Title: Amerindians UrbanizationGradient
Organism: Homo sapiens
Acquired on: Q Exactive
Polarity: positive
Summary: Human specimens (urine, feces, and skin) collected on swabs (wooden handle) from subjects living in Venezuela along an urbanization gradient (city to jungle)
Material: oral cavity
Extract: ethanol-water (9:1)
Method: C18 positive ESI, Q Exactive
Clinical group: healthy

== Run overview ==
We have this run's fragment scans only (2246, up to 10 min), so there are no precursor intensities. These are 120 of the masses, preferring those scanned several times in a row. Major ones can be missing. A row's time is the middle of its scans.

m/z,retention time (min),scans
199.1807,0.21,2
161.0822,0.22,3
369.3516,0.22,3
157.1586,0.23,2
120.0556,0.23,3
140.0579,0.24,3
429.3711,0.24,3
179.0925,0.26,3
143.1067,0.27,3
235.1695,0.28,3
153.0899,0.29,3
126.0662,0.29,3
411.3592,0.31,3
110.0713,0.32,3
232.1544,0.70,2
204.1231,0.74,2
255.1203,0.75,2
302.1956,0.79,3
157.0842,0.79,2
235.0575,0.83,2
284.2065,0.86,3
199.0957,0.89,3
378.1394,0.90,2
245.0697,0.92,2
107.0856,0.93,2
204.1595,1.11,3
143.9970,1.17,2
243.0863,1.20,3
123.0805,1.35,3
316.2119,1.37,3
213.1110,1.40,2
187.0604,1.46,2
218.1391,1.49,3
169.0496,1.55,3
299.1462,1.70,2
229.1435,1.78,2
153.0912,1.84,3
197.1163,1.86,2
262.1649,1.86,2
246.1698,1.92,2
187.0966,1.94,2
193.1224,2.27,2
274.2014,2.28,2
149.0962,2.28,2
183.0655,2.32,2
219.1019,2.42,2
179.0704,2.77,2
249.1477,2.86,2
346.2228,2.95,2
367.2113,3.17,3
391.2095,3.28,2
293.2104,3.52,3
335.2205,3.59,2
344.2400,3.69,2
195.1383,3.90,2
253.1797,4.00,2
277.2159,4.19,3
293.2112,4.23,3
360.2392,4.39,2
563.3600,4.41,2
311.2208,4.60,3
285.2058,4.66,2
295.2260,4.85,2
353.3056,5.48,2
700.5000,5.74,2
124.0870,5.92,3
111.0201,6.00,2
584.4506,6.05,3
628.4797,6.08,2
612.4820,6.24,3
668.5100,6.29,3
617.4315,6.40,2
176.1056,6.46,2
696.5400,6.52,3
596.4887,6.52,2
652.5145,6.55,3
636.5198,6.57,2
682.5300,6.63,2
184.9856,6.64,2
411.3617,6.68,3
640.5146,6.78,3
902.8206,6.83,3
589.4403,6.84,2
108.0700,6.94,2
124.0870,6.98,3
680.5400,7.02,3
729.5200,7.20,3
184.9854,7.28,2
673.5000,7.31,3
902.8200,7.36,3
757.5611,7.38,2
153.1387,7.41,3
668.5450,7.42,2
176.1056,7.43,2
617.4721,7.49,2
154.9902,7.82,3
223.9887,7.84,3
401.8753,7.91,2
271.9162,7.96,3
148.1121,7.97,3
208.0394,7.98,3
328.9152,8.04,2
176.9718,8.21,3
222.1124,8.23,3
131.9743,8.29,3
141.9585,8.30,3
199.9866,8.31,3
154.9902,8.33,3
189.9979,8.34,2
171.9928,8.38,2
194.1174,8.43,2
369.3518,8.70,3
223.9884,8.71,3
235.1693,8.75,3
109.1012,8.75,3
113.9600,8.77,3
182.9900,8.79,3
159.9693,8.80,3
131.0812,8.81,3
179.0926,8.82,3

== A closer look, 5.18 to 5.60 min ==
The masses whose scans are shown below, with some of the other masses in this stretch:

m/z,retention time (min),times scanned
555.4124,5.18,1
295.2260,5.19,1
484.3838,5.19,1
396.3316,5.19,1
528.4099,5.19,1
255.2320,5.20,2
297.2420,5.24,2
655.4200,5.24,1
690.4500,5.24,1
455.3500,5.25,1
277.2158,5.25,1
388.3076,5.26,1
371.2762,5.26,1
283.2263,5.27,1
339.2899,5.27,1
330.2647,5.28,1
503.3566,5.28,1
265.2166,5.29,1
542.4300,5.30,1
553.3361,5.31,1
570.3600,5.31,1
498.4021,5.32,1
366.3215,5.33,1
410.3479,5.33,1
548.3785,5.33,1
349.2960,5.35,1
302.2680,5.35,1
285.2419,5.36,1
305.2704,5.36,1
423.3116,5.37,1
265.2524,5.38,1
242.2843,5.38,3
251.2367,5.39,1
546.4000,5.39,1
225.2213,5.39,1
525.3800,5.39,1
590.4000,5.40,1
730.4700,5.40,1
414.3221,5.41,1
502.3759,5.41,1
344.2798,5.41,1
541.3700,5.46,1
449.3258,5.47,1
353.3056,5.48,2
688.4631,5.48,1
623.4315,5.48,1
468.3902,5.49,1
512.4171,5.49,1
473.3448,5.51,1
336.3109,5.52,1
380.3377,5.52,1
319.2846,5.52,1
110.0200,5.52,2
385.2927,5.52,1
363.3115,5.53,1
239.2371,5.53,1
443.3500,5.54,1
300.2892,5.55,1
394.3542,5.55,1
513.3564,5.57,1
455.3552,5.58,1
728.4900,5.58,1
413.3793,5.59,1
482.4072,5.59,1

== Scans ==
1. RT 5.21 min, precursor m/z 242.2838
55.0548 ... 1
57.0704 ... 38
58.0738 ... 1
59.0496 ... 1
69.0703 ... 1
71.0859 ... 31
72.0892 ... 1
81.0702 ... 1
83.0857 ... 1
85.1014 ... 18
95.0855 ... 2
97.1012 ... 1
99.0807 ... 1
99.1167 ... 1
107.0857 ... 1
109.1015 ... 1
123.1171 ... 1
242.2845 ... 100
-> The ion is C16H36N+. Class: Organonitrogen compounds.
Peak assignments: 242.2845 C16H36N+ (precursor); 85.1014 C6H13+; 71.0859 C5H11+; 57.0704 C4H9+

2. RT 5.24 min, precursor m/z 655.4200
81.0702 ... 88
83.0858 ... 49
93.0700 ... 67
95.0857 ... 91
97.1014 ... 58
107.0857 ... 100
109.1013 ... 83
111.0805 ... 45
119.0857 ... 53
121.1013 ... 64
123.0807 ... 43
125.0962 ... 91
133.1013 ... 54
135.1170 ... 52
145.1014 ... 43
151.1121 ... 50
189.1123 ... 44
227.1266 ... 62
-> Ion formula probably C39H59O8+.
Peak assignments: 189.1123 C9H17O4+; 151.1121 C10H15O+; 145.1014 C11H13+; 135.1170 C10H15+; 119.0857 C9H11+; 111.0805 C7H11O+; 109.1013 C8H13+; 107.0857 C8H11+; 97.1014 C7H13+; 95.0857 C7H11+; 93.0700 C7H9+; 83.0858 C6H11+; 81.0702 C6H9+

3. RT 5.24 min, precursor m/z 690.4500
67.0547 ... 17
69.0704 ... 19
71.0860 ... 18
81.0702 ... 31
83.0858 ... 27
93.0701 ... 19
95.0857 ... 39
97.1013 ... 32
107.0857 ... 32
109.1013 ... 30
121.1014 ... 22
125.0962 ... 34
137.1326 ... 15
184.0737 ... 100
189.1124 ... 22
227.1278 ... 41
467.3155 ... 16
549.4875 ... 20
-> Formula only (level 4): ion C39H65NO7P+; adduct uncertain.
Peak assignments: 227.1278 C12H19O4+; 189.1124 C9H17O4+; 184.0737 C5H15NO4P+; 137.1326 C10H17+; 109.1013 C8H13+; 107.0857 C8H11+; 97.1013 C7H13+; 95.0857 C7H11+; 93.0701 C7H9+; 83.0858 C6H11+; 81.0702 C6H9+; 71.0860 C5H11+; 69.0704 C5H9+; 67.0547 C5H7+

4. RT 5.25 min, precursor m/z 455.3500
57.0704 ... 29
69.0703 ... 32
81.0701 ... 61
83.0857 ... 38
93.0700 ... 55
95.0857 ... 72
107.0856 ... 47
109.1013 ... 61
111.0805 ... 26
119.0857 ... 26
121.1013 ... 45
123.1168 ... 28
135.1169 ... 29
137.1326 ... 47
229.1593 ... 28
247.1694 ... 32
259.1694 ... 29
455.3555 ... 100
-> The ion is C30H47O3+.
Peak assignments: 455.3555 C30H47O3+ (precursor); 259.1694 C17H23O2+; 247.1694 C16H23O2+; 229.1593 C16H21O+; 137.1326 C10H17+; 135.1169 C10H15+; 123.1168 C9H15+; 119.0857 C9H11+; 111.0805 C7H11O+; 109.1013 C8H13+; 107.0856 C8H11+; 95.0857 C7H11+; 93.0700 C7H9+; 83.0857 C6H11+; 81.0701 C6H9+; 69.0703 C5H9+; 57.0704 C4H9+

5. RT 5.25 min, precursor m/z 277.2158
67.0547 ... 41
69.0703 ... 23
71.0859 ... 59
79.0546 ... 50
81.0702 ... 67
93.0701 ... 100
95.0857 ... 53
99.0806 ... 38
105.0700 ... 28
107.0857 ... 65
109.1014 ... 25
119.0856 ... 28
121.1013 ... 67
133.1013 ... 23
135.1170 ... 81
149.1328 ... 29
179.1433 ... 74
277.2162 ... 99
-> The ion is C18H29O2+.
Peak assignments: 277.2162 C18H29O2+ (precursor); 179.1433 C12H19O+; 149.1328 C11H17+; 135.1170 C10H15+; 119.0856 C9H11+; 109.1014 C8H13+; 107.0857 C8H11+; 105.0700 C8H9+; 99.0806 C6H11O+; 95.0857 C7H11+; 93.0701 C7H9+; 81.0702 C6H9+; 79.0546 C6H7+; 71.0859 C5H11+; 69.0703 C5H9+; 67.0547 C5H7+

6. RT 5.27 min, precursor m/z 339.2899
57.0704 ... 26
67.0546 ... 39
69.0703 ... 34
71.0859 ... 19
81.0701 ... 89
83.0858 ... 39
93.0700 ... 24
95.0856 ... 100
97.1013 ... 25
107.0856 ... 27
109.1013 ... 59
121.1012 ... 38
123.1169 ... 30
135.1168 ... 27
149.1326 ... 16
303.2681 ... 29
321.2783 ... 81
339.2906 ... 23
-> The ion is C21H39O3+. Class: Fatty Acyls.
Peak assignments: 339.2906 C21H39O3+ (precursor); 321.2783 C21H37O2+; 303.2681 C21H35O+; 149.1326 C11H17+; 135.1168 C10H15+; 123.1169 C9H15+; 109.1013 C8H13+; 107.0856 C8H11+; 97.1013 C7H13+; 95.0856 C7H11+; 93.0700 C7H9+; 83.0858 C6H11+; 81.0701 C6H9+; 71.0859 C5H11+; 69.0703 C5H9+; 67.0546 C5H7+; 57.0704 C4H9+

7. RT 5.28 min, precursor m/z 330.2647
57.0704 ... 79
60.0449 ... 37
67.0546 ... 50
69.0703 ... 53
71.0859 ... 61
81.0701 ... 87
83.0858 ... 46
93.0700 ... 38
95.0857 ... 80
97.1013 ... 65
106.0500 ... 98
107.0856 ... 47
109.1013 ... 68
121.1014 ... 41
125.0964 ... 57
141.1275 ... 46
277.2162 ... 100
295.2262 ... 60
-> The ion is C18H36NO4+.
Peak assignments: 295.2262 C18H31O3+; 277.2162 C18H29O2+; 141.1275 C9H17O+; 109.1013 C8H13+; 107.0856 C8H11+; 97.1013 C7H13+; 95.0857 C7H11+; 93.0700 C7H9+; 83.0858 C6H11+; 81.0701 C6H9+; 71.0859 C5H11+; 69.0703 C5H9+; 67.0546 C5H7+; 57.0704 C4H9+

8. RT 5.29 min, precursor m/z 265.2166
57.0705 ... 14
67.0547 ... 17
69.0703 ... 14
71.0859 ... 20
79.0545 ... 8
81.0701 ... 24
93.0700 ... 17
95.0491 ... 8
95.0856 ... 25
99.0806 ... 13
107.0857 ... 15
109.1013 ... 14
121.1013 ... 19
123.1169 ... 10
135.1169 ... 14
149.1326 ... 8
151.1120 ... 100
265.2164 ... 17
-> The ion is C17H29O2+.
Peak assignments: 265.2164 C17H29O2+ (precursor); 151.1120 C10H15O+; 149.1326 C11H17+; 135.1169 C10H15+; 123.1169 C9H15+; 109.1013 C8H13+; 107.0857 C8H11+; 99.0806 C6H11O+; 95.0856 C7H11+; 95.0491 C6H7O+; 93.0700 C7H9+; 81.0701 C6H9+; 79.0545 C6H7+; 71.0859 C5H11+; 69.0703 C5H9+; 67.0547 C5H7+; 57.0705 C4H9+

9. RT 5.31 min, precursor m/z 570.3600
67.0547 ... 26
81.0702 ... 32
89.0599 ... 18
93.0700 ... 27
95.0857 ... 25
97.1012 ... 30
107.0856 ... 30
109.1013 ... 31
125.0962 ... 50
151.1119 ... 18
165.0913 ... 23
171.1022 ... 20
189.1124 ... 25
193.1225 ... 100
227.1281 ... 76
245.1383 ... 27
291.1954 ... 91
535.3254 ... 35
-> The ion is C28H53NNaO9+. This ion alone may not settle the call.
Peak assignments: 291.1954 C18H27O3+; 245.1383 C12H21O5+; 227.1281 C12H19O4+; 193.1225 C12H17O2+; 189.1124 C9H17O4+; 171.1022 C9H15O3+; 165.0913 C10H13O2+; 151.1119 C10H15O+; 109.1013 C8H13+; 107.0856 C8H11+; 97.1012 C7H13+; 95.0857 C7H11+; 93.0700 C7H9+; 89.0599 C4H9O2+; 81.0702 C6H9+; 67.0547 C5H7+

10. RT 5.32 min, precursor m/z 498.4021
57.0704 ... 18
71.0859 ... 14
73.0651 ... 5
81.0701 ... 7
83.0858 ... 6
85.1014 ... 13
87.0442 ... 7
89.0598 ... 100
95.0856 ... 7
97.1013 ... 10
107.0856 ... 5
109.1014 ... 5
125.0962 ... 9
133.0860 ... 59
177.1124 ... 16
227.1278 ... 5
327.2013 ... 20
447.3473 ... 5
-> C25H56NO8+; most likely C25H52O8 as [M+NH4]+. No structure assigned. Class: Organooxygen compounds.
Peak assignments: 327.2013 C14H31O8+; 227.1278 C12H19O4+; 177.1124 C8H17O4+; 109.1014 C8H13+; 107.0856 C8H11+; 97.1013 C7H13+; 95.0856 C7H11+; 89.0598 C4H9O2+; 87.0442 C4H7O2+; 85.1014 C6H13+; 83.0858 C6H11+; 81.0701 C6H9+; 73.0651 C4H9O+; 71.0859 C5H11+; 57.0704 C4H9+
Possible structures for C25H52O8 [M+NH4]+ (probability): CCCCCCCCCCCOCCOCCOCCOCCOCCOCCOCCO (10%); CCCCCCCCCC(C)OCCOCCOCCOCCOCCOCCOCCO (in silico) (3%); other (87%)

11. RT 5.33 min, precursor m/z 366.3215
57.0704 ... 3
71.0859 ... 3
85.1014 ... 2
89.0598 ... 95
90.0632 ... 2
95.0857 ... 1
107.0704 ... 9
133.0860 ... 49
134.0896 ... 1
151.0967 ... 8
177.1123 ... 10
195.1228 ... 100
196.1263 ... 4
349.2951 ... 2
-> C19H44NO5+; most likely C19H40O5 as [M+NH4]+. No structure assigned. Class: Organooxygen compounds.
Peak assignments: 195.1228 C8H19O5+; 151.0967 C6H15O4+; 107.0704 C4H11O3+
Possible structures for C19H40O5 [M+NH4]+ (probability): 2-[2-[2-(2-undecoxyethoxy)ethoxy]ethoxy]ethanol, CCCCCCCCCCCOCCOCCOCCOCCO (49%); other (51%)

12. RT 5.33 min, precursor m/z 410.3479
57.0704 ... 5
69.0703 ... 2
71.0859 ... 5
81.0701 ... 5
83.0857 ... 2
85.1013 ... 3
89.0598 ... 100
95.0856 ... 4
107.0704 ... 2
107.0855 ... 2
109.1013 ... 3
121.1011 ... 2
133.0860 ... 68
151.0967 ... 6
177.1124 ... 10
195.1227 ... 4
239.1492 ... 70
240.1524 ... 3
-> C21H48NO6+; most likely C21H44O6 as [M+NH4]+. No structure assigned.
Peak assignments: 239.1492 C10H23O6+; 195.1227 C8H19O5+; 151.0967 C6H15O4+; 81.0701 C6H9+; 71.0859 C5H11+; 57.0704 C4H9+
Possible structures for C21H44O6 [M+NH4]+ (probability): 2-[2-[2-[2-(2-undecoxyethoxy)ethoxy]ethoxy]ethoxy]ethanol, CCCCCCCCCCCOCCOCCOCCOCCOCCO (23%); CCCCCCCCCC(C)OCCOCCOCCOCCOCCO (13%); other (64%)

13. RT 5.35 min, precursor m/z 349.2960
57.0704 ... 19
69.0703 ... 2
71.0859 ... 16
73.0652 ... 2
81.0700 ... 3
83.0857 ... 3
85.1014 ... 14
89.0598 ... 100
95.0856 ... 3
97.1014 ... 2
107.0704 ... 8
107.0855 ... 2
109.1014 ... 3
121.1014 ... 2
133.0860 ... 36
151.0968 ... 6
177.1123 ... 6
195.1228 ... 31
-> Comes out with scan 11, and together they fit one molecule, C19H40O5, as [M+NH4]+ there and [M+H]+ here. [M+H]+ of C19H40O5; a weak lead is 2-[2-[2-(2-undecoxyethoxy)ethoxy]ethoxy]ethanol, CCCCCCCCCCCOCCOCCOCCOCCO or something close to it. Class: Organooxygen compounds.
Peak assignments: 195.1228 C8H19O5+; 151.0968 C6H15O4+; 107.0704 C4H11O3+; 85.1014 C6H13+; 71.0859 C5H11+; 57.0704 C4H9+

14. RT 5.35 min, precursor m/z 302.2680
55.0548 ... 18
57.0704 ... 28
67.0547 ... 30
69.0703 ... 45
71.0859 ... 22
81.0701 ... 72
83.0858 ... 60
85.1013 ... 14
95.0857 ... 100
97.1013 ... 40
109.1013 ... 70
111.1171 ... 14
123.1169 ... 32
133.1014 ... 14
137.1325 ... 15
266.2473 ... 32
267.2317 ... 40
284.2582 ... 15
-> The ion is C17H36NO3+.
Peak assignments: 284.2582 C17H34NO2+; 267.2317 C17H31O2+; 266.2473 C17H32NO+; 137.1325 C10H17+; 123.1169 C9H15+; 111.1171 C8H15+; 109.1013 C8H13+; 97.1013 C7H13+; 95.0857 C7H11+; 85.1013 C6H13+; 83.0858 C6H11+; 81.0701 C6H9+; 71.0859 C5H11+; 69.0703 C5H9+; 67.0547 C5H7+; 57.0704 C4H9+; 55.0548 C4H7+

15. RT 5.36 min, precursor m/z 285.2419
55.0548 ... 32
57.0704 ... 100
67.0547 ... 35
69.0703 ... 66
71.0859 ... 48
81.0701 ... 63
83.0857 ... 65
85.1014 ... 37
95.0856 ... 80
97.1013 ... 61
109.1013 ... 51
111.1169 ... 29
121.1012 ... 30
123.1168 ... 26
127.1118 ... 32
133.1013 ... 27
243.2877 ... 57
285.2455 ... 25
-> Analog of FA 14:1; mass difference +58.0419, +C3H6O. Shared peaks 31, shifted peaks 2. Likely C17H32O3, observed as [M+H]+. The scaffold is a hypothesis.
Peak assignments: 285.2455 C17H33O3+ (precursor); 127.1118 C8H15O+; 123.1168 C9H15+; 111.1169 C8H15+; 109.1013 C8H13+; 97.1013 C7H13+; 95.0856 C7H11+; 85.1014 C6H13+; 83.0857 C6H11+; 81.0701 C6H9+; 71.0859 C5H11+; 69.0703 C5H9+; 67.0547 C5H7+; 57.0704 C4H9+; 55.0548 C4H7+

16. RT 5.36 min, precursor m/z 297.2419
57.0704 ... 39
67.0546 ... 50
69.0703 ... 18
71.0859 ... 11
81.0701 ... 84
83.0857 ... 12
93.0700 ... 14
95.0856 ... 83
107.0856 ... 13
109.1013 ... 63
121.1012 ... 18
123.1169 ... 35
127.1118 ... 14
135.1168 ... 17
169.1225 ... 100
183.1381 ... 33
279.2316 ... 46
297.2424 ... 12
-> The ion is C18H33O3+.
Peak assignments: 297.2424 C18H33O3+ (precursor); 279.2316 C18H31O2+; 183.1381 C11H19O2+; 169.1225 C10H17O2+; 135.1168 C10H15+; 127.1118 C8H15O+; 123.1169 C9H15+; 109.1013 C8H13+; 107.0856 C8H11+; 95.0856 C7H11+; 93.0700 C7H9+; 83.0857 C6H11+; 81.0701 C6H9+; 71.0859 C5H11+; 69.0703 C5H9+; 67.0546 C5H7+; 57.0704 C4H9+

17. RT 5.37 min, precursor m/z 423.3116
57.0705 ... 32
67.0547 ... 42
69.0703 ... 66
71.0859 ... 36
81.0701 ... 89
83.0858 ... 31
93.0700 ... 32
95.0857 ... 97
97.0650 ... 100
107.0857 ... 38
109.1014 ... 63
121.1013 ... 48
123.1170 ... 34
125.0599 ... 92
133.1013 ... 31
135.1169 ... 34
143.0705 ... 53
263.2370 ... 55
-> C25H43O5+; most likely C25H42O5 as [M+H]+. No structure assigned.
Peak assignments: 263.2370 C18H31O+; 143.0705 C7H11O3+; 135.1169 C10H15+; 125.0599 C7H9O2+; 123.1170 C9H15+; 109.1014 C8H13+; 107.0857 C8H11+; 97.0650 C6H9O+; 95.0857 C7H11+; 93.0700 C7H9+; 83.0858 C6H11+; 81.0701 C6H9+; 71.0859 C5H11+; 69.0703 C5H9+; 67.0547 C5H7+; 57.0705 C4H9+

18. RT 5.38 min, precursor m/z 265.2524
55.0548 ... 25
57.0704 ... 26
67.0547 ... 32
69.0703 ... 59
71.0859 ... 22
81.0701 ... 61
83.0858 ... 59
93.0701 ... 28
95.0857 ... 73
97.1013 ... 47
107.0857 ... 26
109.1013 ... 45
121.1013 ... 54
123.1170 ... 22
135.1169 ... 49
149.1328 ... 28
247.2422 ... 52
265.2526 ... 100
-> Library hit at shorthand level: FA 18:1 | C18H34O2 | [M+H-H2O]+. Double-bond position and branching are not determined. Belongs to fatty acid.
Peak assignments: 265.2526 C18H33O+ (precursor); 247.2422 C18H31+; 149.1328 C11H17+; 135.1169 C10H15+; 123.1170 C9H15+; 109.1013 C8H13+; 107.0857 C8H11+; 97.1013 C7H13+; 95.0857 C7H11+; 93.0701 C7H9+; 83.0858 C6H11+; 81.0701 C6H9+; 71.0859 C5H11+; 69.0703 C5H9+; 67.0547 C5H7+; 57.0704 C4H9+; 55.0548 C4H7+

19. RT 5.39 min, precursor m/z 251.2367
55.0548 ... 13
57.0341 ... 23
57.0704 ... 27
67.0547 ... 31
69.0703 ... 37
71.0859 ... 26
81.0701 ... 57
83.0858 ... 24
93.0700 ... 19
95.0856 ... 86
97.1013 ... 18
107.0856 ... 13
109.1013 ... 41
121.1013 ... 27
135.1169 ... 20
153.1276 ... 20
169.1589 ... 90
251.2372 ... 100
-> The ion is C17H31O+. Class: Organooxygen compounds.
Peak assignments: 251.2372 C17H31O+ (precursor); 169.1589 C11H21O+; 153.1276 C10H17O+; 135.1169 C10H15+; 109.1013 C8H13+; 107.0856 C8H11+; 97.1013 C7H13+; 95.0856 C7H11+; 93.0700 C7H9+; 83.0858 C6H11+; 81.0701 C6H9+; 71.0859 C5H11+; 69.0703 C5H9+; 67.0547 C5H7+; 57.0704 C4H9+; 57.0341 C3H5O+; 55.0548 C4H7+

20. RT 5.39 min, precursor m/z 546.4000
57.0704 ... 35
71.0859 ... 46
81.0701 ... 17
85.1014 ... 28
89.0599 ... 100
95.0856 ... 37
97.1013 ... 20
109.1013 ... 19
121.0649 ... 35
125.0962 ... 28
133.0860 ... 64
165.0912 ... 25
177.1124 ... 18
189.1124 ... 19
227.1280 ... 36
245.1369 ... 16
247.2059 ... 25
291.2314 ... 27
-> C29H56NO8+; most likely C29H52O8 as [M+NH4]+. No structure assigned.
Peak assignments: 291.2314 C19H31O2+; 247.2059 C17H27O+; 227.1280 C12H19O4+; 189.1124 C9H17O4+; 165.0912 C10H13O2+; 121.0649 C8H9O+; 109.1013 C8H13+; 97.1013 C7H13+; 95.0856 C7H11+; 85.1014 C6H13+; 81.0701 C6H9+; 71.0859 C5H11+; 57.0704 C4H9+
Possible structures for C29H52O8 [M+NH4]+ (probability): CCCCCCCCCc1ccc(OCCOCCOCCOCCOCCOCCOCCO)cc1 (10%); other (90%)

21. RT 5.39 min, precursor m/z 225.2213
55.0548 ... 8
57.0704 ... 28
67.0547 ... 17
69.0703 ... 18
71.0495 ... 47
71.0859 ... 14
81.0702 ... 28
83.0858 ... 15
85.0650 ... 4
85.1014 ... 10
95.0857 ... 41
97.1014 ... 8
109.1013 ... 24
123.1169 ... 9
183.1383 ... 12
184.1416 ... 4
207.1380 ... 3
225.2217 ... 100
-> The ion is C15H29O+.
Peak assignments: 225.2217 C15H29O+ (precursor); 123.1169 C9H15+; 109.1013 C8H13+; 97.1014 C7H13+; 95.0857 C7H11+; 85.1014 C6H13+; 85.0650 C5H9O+; 83.0858 C6H11+; 81.0702 C6H9+; 71.0859 C5H11+; 71.0495 C4H7O+; 69.0703 C5H9+; 67.0547 C5H7+; 57.0704 C4H9+; 55.0548 C4H7+
Possible structures (probability): pentadec-2-en-4-one, CC=CC(=O)CCCCCCCCCCC as [M+H]+ (8%); 2-hydroxypentadecan-4-one, CCCCCCCCCCCC(=O)CC(C)O as [M+H-H2O]+ (4%); 1-hydroxypentadecan-4-one, CCCCCCCCCCCC(=O)CCCO as [M+H-H2O]+ (3%); pentadec-3-en-2-one, CCCCCCCCCCCC=CC(C)=O as [M+H]+ (3%); other (82%)

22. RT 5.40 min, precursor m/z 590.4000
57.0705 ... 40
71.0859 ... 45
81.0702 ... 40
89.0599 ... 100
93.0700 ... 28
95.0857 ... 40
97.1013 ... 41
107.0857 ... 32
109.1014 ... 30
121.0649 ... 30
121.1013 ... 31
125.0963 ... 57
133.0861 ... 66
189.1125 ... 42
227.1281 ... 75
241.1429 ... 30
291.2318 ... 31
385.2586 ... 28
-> By mass alone: 109.1014 C8H13+, 107.0857 C8H11+, 97.1013 C7H13+, 95.0857 C7H11+, 93.0700 C7H9+, 89.0599 C4H9O2+, 81.0702 C6H9+, 71.0859 C5H11+, 57.0705 C4H9+. Candidate ion formulas, none certain: C29H56N3O9+ 0.20. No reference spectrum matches.

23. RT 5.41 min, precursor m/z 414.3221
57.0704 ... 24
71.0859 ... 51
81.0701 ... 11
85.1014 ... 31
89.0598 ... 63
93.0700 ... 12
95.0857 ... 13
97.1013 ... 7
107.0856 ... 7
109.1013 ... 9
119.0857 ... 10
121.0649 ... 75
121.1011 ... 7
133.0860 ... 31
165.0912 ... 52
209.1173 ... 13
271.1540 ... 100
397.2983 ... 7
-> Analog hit: MG 18:3 | [M+NH4]+ | delta +44.0262 | +C2H4O. 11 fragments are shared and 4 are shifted. That gives C23H40O5 ([M+NH4]+). The link is tentative.
Peak assignments: 271.1540 C14H23O5+; 209.1173 C12H17O3+; 165.0912 C10H13O2+; 121.0649 C8H9O+; 93.0700 C7H9+; 85.1014 C6H13+; 71.0859 C5H11+; 57.0704 C4H9+

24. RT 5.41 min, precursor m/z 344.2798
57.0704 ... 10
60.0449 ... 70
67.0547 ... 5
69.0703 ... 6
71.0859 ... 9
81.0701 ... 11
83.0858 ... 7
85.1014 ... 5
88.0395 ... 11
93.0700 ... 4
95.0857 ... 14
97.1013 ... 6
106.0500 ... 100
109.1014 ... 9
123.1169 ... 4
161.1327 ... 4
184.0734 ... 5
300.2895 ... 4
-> Neutral formula C19H37NO4 ([M+H]+); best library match Ser-C16:0, SMILES CCCCCCCCCCCCCCCC(=O)NC(CO)C(=O)O. Chain isomers are possible.
Peak assignments: 123.1169 C9H15+; 109.1014 C8H13+; 106.0500 C3H8NO3+; 97.1013 C7H13+; 95.0857 C7H11+; 88.0395 C3H6NO2+; 85.1014 C6H13+; 83.0858 C6H11+; 81.0701 C6H9+; 71.0859 C5H11+; 69.0703 C5H9+; 67.0547 C5H7+; 60.0449 C2H6NO+; 57.0704 C4H9+

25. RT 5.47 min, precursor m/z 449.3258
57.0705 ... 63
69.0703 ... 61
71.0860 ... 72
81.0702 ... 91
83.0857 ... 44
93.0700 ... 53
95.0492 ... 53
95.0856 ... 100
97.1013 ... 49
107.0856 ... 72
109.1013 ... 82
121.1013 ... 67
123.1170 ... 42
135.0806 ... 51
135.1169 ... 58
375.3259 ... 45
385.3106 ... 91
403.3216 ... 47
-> Ion formula probably C27H45O5+.
Peak assignments: 403.3216 C26H43O3+; 385.3106 C26H41O2+; 375.3259 C25H43O2+; 135.1169 C10H15+; 123.1170 C9H15+; 109.1013 C8H13+; 107.0856 C8H11+; 97.1013 C7H13+; 95.0856 C7H11+; 95.0492 C6H7O+; 93.0700 C7H9+; 83.0857 C6H11+; 81.0702 C6H9+; 71.0860 C5H11+; 69.0703 C5H9+; 57.0705 C4H9+

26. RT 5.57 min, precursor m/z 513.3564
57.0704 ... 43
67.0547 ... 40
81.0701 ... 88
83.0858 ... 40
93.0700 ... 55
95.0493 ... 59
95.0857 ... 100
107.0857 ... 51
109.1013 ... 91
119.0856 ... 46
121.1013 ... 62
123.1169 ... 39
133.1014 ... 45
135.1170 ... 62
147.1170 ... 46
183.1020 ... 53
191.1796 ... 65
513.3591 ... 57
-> Formula C32H48O5 ([M+H]+), rings plus double bonds: 9. No structure assigned.
Peak assignments: 513.3591 C32H49O5+ (precursor); 191.1796 C14H23+; 183.1020 C10H15O3+; 147.1170 C11H15+; 135.1170 C10H15+; 123.1169 C9H15+; 119.0856 C9H11+; 109.1013 C8H13+; 107.0857 C8H11+; 95.0857 C7H11+; 95.0493 C6H7O+; 93.0700 C7H9+; 83.0858 C6H11+; 81.0701 C6H9+; 67.0547 C5H7+; 57.0704 C4H9+

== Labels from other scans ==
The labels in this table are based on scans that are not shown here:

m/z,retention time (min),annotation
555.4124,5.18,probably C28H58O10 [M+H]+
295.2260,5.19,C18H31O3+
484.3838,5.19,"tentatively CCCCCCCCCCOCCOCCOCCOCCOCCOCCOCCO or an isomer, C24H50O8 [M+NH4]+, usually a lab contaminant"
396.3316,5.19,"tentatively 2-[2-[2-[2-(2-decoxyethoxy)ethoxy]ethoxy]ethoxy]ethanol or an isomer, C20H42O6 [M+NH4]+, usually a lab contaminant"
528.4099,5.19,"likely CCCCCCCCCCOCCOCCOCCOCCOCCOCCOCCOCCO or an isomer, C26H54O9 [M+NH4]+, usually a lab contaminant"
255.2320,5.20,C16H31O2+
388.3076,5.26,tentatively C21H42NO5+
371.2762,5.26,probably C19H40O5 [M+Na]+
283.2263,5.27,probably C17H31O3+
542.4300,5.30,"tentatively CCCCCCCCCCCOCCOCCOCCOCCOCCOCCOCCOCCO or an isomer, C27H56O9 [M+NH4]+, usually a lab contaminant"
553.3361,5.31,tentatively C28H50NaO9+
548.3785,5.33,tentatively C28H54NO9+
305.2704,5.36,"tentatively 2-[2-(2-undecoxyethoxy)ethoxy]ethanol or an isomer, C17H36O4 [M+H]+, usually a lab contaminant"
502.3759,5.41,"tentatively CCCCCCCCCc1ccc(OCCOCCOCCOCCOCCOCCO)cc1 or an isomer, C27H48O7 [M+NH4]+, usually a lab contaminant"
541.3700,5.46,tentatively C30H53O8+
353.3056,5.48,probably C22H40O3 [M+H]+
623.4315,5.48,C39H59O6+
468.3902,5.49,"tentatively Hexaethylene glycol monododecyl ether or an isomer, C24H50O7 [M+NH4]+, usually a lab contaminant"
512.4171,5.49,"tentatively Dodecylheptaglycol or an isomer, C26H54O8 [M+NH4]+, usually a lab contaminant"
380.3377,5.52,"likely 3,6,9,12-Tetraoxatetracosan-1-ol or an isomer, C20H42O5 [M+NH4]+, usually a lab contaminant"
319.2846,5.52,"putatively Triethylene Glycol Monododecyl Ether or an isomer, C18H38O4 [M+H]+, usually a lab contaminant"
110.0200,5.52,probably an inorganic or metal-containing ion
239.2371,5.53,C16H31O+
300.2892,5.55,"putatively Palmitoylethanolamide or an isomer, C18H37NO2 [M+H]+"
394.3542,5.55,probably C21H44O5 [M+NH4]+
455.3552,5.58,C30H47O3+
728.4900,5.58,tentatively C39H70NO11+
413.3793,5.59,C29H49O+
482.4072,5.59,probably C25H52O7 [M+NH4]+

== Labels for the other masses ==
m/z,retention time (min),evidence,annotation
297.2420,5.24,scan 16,C18H33O3+
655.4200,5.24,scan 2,tentatively C39H59O8+
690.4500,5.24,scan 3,C39H65NO7P+
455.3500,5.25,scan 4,C30H47O3+
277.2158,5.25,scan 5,C18H29O2+
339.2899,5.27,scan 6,C21H39O3+
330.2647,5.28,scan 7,C18H36NO4+
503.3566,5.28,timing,"probably [M+Na]+ of the molecule that gives 498.4021 (C25H52O8), in a PEG-type series, so probably a contaminant"
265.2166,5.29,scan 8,C17H29O2+
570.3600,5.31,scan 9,probably C28H53NNaO9+
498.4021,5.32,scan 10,"probably C25H52O8 [M+NH4]+, in a PEG-type series, so probably a contaminant"
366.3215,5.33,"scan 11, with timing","probably [M+NH4]+ of the molecule that gives 349.2960 (C19H40O5), usually a lab contaminant"
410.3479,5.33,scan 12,"probably C21H44O6 [M+NH4]+, in a PEG-type series, so probably a contaminant"
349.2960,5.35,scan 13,"tentatively 2-[2-[2-(2-undecoxyethoxy)ethoxy]ethoxy]ethanol or an isomer, C19H40O5 [M+H]+, usually a lab contaminant"
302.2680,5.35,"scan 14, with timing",probably [M+NH4]+ of the molecule that gives 285.2419 (C17H32O3)
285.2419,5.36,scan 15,probably C17H32O3 [M+H]+
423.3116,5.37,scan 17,probably C25H42O5 [M+H]+
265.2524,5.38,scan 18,"putatively FA 18:1, C18H34O2 [M+H-H2O]+"
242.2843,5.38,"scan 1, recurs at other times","C16H36N+ (perhaps background, or a peak's tail)"
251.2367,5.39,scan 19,C17H31O+
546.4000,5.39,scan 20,probably C29H52O8 [M+NH4]+
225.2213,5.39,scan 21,C15H29O+
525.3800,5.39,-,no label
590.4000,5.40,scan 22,no label
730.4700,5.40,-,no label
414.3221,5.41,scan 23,probably C23H40O5 [M+NH4]+
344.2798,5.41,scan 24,"putatively Ser-C16:0 or an isomer, C19H37NO4 [M+H]+"
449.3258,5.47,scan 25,tentatively C27H45O5+
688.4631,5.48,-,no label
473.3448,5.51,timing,"probably [M+Na]+ of the molecule that gives 468.3902 (tentatively Hexaethylene glycol monododecyl ether or an isomer), usually a lab contaminant"
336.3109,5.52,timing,"probably [M+NH4]+ of the molecule that gives 319.2846 (putatively Triethylene Glycol Monododecyl Ether or an isomer), usually a lab contaminant"
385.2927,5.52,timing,"probably [M+Na]+ of the molecule that gives 380.3377 (likely 3,6,9,12-Tetraoxatetracosan-1-ol or an isomer), usually a lab contaminant"
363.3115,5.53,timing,"probably [M+H]+ of the molecule that gives 380.3377 (likely 3,6,9,12-Tetraoxatetracosan-1-ol or an isomer), usually a lab contaminant"
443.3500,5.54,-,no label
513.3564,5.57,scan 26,probably C32H48O5 [M+H]+

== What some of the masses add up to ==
- At 5.32 min, 2 masses probably come from one molecule, C25H52O8, in a PEG-type series, so probably a contaminant: 498.4021 [M+NH4]+ and 503.3566 [M+Na]+.
- At 5.35 min, 2 masses probably come from one molecule, tentatively 2-[2-[2-(2-undecoxyethoxy)ethoxy]ethoxy]ethanol or an isomer (C19H40O5), usually a lab contaminant: 349.2960 [M+H]+ and 366.3215 [M+NH4]+.
- At 5.36 min, 2 masses probably come from one molecule, C17H32O3: 285.2419 [M+H]+ and 302.2680 [M+NH4]+.
- At 5.49 min, 2 masses probably come from one molecule, tentatively Hexaethylene glycol monododecyl ether or an isomer (C24H50O7), usually a lab contaminant: 468.3902 [M+NH4]+ and 473.3448 [M+Na]+.
- At 5.52 min, 3 masses probably come from one molecule, likely 3,6,9,12-Tetraoxatetracosan-1-ol or an isomer (C20H42O5), usually a lab contaminant: 380.3377 [M+NH4]+, 363.3115 [M+H]+ and 385.2927 [M+Na]+.
- At 5.52 min, 2 masses probably come from one molecule, putatively Triethylene Glycol Monododecyl Ether or an isomer (C18H38O4), usually a lab contaminant: 319.2846 [M+H]+ and 336.3109 [M+NH4]+.